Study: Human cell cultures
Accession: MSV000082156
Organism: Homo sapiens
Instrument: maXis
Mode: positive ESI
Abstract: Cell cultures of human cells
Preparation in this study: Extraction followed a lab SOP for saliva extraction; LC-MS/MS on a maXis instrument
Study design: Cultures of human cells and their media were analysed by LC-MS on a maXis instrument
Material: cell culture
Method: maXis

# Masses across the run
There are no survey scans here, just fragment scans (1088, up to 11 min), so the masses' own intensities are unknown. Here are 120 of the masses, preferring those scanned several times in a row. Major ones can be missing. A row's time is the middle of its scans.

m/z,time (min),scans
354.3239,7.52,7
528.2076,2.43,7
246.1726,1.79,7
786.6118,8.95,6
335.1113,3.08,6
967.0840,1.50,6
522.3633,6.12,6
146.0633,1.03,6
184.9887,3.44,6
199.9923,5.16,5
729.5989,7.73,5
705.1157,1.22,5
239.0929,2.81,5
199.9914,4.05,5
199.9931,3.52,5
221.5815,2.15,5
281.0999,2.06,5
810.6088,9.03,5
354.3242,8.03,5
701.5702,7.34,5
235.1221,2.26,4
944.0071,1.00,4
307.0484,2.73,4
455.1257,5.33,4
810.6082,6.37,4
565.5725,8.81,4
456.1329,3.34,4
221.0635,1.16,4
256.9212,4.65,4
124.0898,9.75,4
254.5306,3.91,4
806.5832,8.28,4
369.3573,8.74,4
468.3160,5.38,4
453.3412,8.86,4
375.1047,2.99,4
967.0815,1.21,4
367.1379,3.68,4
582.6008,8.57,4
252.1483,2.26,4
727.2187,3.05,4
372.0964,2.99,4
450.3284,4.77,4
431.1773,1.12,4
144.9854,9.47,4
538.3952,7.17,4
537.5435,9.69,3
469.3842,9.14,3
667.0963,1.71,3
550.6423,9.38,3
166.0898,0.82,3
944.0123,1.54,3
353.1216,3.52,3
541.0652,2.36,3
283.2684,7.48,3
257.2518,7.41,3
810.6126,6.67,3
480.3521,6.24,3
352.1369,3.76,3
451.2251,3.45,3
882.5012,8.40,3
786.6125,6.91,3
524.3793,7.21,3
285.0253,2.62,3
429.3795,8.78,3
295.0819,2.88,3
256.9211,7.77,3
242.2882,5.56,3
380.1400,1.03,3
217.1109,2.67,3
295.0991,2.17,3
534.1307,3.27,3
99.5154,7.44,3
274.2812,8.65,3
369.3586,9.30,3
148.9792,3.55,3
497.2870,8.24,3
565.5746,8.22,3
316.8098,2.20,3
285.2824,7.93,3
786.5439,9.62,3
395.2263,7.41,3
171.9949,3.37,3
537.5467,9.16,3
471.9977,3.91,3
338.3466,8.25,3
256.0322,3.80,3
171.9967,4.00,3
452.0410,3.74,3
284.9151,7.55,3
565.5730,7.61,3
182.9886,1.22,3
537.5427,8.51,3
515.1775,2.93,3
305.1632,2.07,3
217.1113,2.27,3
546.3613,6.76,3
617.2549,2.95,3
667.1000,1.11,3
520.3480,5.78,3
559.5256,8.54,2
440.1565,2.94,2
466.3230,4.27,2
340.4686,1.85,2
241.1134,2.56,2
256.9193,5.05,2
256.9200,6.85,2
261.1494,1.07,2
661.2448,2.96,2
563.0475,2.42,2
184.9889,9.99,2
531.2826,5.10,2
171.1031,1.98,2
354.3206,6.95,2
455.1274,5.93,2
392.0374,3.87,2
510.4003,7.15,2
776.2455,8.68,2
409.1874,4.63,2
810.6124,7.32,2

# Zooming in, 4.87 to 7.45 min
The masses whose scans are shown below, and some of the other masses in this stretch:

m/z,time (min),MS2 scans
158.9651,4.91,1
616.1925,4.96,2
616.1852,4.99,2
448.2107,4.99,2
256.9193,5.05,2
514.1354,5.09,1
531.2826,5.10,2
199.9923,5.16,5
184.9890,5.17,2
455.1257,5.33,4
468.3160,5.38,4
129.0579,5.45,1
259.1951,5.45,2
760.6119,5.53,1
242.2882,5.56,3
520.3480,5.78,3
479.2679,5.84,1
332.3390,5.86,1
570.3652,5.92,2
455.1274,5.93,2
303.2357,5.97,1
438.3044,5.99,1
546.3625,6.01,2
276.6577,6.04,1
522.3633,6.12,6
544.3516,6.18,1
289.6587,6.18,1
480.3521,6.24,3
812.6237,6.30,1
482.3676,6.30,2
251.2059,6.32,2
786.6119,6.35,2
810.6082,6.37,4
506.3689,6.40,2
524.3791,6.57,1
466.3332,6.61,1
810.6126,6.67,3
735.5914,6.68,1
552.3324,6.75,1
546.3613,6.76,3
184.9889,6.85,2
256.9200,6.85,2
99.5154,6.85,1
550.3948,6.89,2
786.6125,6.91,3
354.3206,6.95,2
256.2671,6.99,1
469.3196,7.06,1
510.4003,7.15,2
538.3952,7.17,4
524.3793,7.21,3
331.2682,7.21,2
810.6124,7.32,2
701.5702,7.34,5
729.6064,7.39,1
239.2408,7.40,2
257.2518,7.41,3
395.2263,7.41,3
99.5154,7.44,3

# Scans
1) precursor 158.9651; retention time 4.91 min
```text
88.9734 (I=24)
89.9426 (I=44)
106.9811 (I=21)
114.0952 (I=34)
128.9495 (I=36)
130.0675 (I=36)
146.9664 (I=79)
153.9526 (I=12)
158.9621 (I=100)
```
Reads as salt cluster ion. This scan alone may not settle the call. (p = 0.57)

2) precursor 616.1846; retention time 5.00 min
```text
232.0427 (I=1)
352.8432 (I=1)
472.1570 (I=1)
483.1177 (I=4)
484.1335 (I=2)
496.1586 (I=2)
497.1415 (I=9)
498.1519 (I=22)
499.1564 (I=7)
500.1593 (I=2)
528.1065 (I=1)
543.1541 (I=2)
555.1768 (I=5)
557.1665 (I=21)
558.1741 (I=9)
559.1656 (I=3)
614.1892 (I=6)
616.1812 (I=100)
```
Tentative formulas, best first: C33H30NO11+, score 0.09.

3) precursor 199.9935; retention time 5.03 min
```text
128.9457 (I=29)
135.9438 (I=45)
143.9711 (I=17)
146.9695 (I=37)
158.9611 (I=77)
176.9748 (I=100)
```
Reads as inorganic or metal-containing ion. (p = 0.80)

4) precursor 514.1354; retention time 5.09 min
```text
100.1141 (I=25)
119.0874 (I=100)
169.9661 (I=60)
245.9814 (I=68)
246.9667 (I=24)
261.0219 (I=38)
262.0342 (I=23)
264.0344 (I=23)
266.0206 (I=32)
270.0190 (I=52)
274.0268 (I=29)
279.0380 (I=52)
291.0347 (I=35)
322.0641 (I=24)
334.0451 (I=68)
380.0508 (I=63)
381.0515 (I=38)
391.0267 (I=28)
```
Tentative formulas, best first: C17H28N3O13S+, score 0.12. Low-mass fragments fit 100.1141 C6H14N+.

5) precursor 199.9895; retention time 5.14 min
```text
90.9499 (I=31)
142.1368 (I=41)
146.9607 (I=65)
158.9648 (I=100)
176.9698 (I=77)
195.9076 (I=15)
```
Reads as inorganic or metal-containing ion. This scan alone may not settle the call. (p = 0.78)

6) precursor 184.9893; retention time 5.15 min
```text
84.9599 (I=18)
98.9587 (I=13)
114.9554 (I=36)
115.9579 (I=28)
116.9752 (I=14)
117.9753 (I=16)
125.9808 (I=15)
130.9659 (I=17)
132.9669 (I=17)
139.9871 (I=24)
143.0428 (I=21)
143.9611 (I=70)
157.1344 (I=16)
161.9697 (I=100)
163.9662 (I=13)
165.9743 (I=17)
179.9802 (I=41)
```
Reads as inorganic or metal-containing ion. This scan alone may not settle the call. (p = 0.78)

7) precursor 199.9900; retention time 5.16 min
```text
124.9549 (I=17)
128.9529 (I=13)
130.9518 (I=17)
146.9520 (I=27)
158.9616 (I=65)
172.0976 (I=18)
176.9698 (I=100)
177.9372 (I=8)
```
Reads as inorganic or metal-containing ion. (p = 0.80)

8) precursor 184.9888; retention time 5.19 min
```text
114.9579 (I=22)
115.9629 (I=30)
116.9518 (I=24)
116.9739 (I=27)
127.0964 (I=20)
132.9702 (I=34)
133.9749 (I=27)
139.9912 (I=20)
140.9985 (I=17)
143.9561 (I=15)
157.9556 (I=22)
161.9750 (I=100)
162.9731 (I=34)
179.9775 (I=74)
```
Reads as inorganic or metal-containing ion. (p = 0.80)

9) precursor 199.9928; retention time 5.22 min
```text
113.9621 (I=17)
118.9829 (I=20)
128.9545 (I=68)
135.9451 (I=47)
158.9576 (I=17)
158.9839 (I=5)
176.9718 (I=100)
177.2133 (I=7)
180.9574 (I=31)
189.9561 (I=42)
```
Reads as inorganic or metal-containing ion. This scan alone may not settle the call. (p = 0.75)

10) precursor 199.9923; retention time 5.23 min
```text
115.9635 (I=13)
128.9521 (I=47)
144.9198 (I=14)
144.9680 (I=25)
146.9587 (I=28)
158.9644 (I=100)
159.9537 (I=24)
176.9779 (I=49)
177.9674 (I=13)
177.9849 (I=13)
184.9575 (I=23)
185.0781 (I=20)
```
Reads as inorganic or metal-containing ion. This scan alone may not settle the call. (p = 0.76)

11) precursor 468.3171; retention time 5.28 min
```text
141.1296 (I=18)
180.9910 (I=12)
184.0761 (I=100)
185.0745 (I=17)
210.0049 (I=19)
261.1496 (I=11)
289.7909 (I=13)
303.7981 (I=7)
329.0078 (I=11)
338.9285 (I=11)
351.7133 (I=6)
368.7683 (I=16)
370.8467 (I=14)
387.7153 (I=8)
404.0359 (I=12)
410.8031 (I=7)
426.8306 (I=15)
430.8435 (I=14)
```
Ion formula probably C22H47NO7P+. (p = 0.89). Class: Glycerophospholipids. This scan alone may not settle the call.
Annotated peaks: 141.1296 C9H17O+ | 180.9910 C4H6O6P+

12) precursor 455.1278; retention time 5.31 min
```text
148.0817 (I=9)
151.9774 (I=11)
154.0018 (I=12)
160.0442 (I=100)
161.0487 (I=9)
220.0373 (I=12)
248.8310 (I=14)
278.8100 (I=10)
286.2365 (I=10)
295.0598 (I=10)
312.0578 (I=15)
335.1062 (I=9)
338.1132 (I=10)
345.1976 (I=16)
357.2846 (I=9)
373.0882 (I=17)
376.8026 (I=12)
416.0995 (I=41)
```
Ion formula probably C23H23N2O6S+. This scan alone may not settle the call. (p = 0.50).
Candidates for C23H22N2O6S [M+H]+, with the chance of each: Carfecillin, CC1(C)SC2C(NC(=O)C(C(=O)Oc3ccccc3)c3ccccc3)C(=O)N2C1C(=O)O (0.37) | none of these (0.63)
Annotated peaks: 160.0442 C6H10NO2S+

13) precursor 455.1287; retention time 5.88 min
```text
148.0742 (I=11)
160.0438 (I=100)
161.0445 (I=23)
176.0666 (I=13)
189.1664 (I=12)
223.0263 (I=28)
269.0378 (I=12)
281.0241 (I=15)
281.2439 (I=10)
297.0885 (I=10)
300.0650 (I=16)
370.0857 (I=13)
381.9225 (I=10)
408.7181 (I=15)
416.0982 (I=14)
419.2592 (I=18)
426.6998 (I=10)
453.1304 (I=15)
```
Likely Carfecillin, CC1(C)SC2C(NC(=O)C(C(=O)Oc3ccccc3)c3ccccc3)C(=O)N2C1C(=O)O or a close isomer (C23H22N2O6S, [M+H]+). (p = 0.83).
Annotated peaks: 160.0438 C6H10NO2S+ | 269.0378 C14H9N2O2S+ | 281.0241 C11H9N2O5S+ | 300.0650 C19H10NO3+

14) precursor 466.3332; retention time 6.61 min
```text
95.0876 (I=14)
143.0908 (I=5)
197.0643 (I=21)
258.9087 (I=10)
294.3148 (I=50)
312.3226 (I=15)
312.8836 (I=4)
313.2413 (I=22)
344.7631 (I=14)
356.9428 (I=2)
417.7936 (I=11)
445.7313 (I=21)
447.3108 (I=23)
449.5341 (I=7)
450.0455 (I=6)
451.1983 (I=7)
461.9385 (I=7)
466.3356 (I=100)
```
Tentatively the lipid LPE O-18:1 (C23H48NO6P, [M+H]+).

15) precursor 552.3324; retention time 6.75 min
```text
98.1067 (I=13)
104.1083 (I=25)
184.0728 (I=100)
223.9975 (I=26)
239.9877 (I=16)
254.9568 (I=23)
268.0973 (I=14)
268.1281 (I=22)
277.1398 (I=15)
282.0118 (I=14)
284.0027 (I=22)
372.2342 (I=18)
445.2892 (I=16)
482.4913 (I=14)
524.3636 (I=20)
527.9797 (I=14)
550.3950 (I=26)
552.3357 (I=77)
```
Ion formula probably C26H51NO9P+. This spectrum alone may not be enough to confirm it.

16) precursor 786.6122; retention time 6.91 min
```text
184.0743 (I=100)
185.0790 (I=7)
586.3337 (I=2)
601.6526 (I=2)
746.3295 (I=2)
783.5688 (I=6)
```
Ion formula probably C44H85NO8P+. (p = 0.87). Class: Glycerophospholipids.
Annotated peaks: 184.0743 C5H15NO4P+

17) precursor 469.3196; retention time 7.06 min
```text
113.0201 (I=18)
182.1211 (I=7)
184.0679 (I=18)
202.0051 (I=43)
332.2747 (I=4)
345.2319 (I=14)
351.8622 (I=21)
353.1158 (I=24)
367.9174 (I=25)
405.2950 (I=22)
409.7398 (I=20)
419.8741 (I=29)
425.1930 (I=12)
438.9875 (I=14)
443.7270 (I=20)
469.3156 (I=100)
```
Ion formula probably C24H46NaO7+. Another ion of the same compound would help confirm this. Some main peaks are unassigned, so the spectrum may be mixed.

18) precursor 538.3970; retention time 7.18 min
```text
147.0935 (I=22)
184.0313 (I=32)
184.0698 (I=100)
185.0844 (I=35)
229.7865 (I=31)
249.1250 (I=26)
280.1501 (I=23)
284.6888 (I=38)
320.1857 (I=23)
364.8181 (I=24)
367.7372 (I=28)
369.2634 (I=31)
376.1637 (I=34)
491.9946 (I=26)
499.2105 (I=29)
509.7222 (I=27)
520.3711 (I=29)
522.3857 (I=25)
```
Ion formula probably C27H57NO7P+. This scan alone may not settle the call.

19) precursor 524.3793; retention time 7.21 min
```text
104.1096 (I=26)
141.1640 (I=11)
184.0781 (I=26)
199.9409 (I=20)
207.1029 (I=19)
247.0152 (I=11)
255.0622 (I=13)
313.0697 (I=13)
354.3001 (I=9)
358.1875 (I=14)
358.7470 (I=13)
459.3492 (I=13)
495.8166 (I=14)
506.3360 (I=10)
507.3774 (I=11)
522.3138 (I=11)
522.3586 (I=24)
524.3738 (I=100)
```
Ion formula probably C26H55NO7P+. This scan alone may not settle the call.

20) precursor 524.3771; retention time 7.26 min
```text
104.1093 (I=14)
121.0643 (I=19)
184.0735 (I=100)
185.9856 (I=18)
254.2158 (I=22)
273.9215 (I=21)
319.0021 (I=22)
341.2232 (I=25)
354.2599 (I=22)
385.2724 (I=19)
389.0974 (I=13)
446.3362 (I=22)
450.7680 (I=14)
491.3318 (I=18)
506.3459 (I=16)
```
Ion formula probably C26H55NO7P+.

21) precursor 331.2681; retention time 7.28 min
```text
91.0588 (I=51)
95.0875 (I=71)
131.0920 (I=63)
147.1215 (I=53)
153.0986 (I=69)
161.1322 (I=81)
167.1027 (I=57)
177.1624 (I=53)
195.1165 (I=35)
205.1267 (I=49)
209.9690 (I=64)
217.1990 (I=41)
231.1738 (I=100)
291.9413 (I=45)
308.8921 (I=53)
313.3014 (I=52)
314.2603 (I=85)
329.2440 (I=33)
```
Ion formula probably C22H35O2+. This scan alone may not settle the call.

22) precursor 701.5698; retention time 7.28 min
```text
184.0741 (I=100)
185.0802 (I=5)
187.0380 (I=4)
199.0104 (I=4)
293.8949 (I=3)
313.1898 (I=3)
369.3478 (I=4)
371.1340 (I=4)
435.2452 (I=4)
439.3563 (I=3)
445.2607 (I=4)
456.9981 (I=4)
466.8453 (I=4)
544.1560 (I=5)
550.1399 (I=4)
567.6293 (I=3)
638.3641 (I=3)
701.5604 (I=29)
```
Probably SM 34:2;O2, C39H77N2O6P, as [M+H]+. This scan alone may not settle the call. (p = 0.80).
Annotated peaks: 184.0741 C5H15NO4P+ | 199.0104 C3H8N2O6P+ | 369.3478 C22H45N2O2+ | 701.5604 C39H78N2O6P+ (precursor)

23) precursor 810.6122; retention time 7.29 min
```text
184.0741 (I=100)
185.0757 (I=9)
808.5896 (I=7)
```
Ion formula probably C46H85NO8P+. (p = 0.51).
Annotated peaks: 184.0741 C5H15NO4P+

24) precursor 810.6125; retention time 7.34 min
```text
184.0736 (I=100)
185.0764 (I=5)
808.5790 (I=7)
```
Ion formula probably C46H85NO8P+. (p = 0.51).
Annotated peaks: 184.0736 C5H15NO4P+

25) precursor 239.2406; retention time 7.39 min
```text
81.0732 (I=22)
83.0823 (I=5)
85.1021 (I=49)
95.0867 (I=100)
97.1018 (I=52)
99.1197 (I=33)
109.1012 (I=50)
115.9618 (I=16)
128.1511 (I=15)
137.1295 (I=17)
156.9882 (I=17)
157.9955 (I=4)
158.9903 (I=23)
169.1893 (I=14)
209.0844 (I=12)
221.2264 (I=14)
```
Likely formula C16H32O2 ([M+H-H2O]+, ion C16H31O+). This scan alone may not settle the call. (p = 0.89).
Annotated peaks: 85.1021 C6H13+ | 95.0867 C7H11+ | 97.1018 C7H13+ | 109.1012 C8H13+ | 221.2264 C16H29+

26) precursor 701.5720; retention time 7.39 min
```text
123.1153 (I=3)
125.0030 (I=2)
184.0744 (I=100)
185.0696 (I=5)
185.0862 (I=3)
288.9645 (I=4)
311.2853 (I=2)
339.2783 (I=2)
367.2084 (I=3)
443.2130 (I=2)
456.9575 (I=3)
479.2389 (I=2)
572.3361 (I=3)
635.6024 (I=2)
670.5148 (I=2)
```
Tentatively the lipid SM 34:2;O2 (C39H77N2O6P, [M+H]+). This scan alone may not settle the call. (p = 0.54).
Annotated peaks: 185.0696 C4H14N2O4P+

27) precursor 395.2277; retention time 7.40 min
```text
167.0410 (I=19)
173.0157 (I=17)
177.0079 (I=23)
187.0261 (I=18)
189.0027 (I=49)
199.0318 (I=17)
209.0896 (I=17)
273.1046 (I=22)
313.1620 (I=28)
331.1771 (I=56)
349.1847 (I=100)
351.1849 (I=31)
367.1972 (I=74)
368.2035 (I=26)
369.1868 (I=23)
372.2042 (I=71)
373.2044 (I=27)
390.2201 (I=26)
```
Neutral losses: C2H4 to 367.1972, C2H6O to 349.1847.

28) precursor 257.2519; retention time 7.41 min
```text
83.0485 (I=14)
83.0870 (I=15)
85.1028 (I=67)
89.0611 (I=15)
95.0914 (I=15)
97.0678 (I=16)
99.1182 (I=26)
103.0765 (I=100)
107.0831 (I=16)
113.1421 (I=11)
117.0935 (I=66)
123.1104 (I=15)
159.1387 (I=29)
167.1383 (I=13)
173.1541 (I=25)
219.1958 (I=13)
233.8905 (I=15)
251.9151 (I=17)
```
Ion formula probably C16H33O2+. (p = 0.86). Class: Fatty Acyls.
Candidates for C16H32O2 [M+H]+, with the chance of each: Methyl pentadecanoate, CCCCCCCCCCCCCCC(=O)OC (0.25) | Palmitic acid, CCCCCCCCCCCCCCCC(=O)O (0.03) | none of these (0.72)
Annotated peaks: 83.0485 C5H7O+ | 83.0870 C6H11+ | 85.1028 C6H13+ | 99.1182 C7H15+ | 103.0765 C5H11O2+ | 159.1387 C9H19O2+ | 173.1541 C10H21O2+

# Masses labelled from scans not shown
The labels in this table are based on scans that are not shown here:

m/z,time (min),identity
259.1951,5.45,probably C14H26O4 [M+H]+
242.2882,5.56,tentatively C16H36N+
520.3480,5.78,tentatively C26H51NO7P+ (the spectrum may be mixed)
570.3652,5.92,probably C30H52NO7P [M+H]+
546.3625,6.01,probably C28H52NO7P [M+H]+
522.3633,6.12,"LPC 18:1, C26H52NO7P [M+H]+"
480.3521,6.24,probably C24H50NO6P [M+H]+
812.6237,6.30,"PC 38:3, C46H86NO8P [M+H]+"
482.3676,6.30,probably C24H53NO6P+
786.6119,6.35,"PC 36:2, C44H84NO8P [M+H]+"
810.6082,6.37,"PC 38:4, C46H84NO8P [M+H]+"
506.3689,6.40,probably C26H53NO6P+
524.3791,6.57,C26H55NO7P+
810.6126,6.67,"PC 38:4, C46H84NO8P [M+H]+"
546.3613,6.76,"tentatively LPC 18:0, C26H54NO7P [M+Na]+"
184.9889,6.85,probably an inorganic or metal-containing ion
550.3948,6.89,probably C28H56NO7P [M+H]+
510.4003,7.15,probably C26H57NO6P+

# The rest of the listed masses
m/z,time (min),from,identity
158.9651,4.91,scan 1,probably a salt cluster ion
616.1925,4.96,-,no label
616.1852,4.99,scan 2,no label
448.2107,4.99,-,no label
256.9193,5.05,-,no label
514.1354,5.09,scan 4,no label
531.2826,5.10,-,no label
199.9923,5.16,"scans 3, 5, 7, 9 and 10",probably an inorganic or metal-containing ion
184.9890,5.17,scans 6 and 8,probably an inorganic or metal-containing ion
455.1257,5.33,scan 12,tentatively C23H23N2O6S+
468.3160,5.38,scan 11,tentatively C22H47NO7P+
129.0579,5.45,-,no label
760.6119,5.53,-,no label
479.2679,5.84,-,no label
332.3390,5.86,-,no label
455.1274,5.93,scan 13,"likely Carfecillin or an isomer, C23H22N2O6S [M+H]+"
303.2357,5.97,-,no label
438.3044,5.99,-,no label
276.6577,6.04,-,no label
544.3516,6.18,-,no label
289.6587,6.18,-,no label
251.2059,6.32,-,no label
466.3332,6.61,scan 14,"tentatively LPE O-18:1, C23H48NO6P [M+H]+"
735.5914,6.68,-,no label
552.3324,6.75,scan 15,tentatively C26H51NO9P+
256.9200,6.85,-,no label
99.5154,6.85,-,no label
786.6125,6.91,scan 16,tentatively C44H85NO8P+
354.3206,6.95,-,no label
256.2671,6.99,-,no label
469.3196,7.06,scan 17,tentatively C24H46NaO7+ (the spectrum may be mixed)
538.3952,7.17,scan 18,tentatively C27H57NO7P+
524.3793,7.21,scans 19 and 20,tentatively C26H55NO7P+
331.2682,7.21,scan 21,tentatively C22H35O2+
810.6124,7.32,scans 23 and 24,tentatively C46H85NO8P+
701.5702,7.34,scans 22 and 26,"likely SM 34:2;O2, C39H77N2O6P [M+H]+"
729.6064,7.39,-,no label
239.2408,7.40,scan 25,probably C16H32O2 [M+H-H2O]+
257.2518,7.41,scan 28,tentatively C16H33O2+
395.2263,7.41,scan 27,no label
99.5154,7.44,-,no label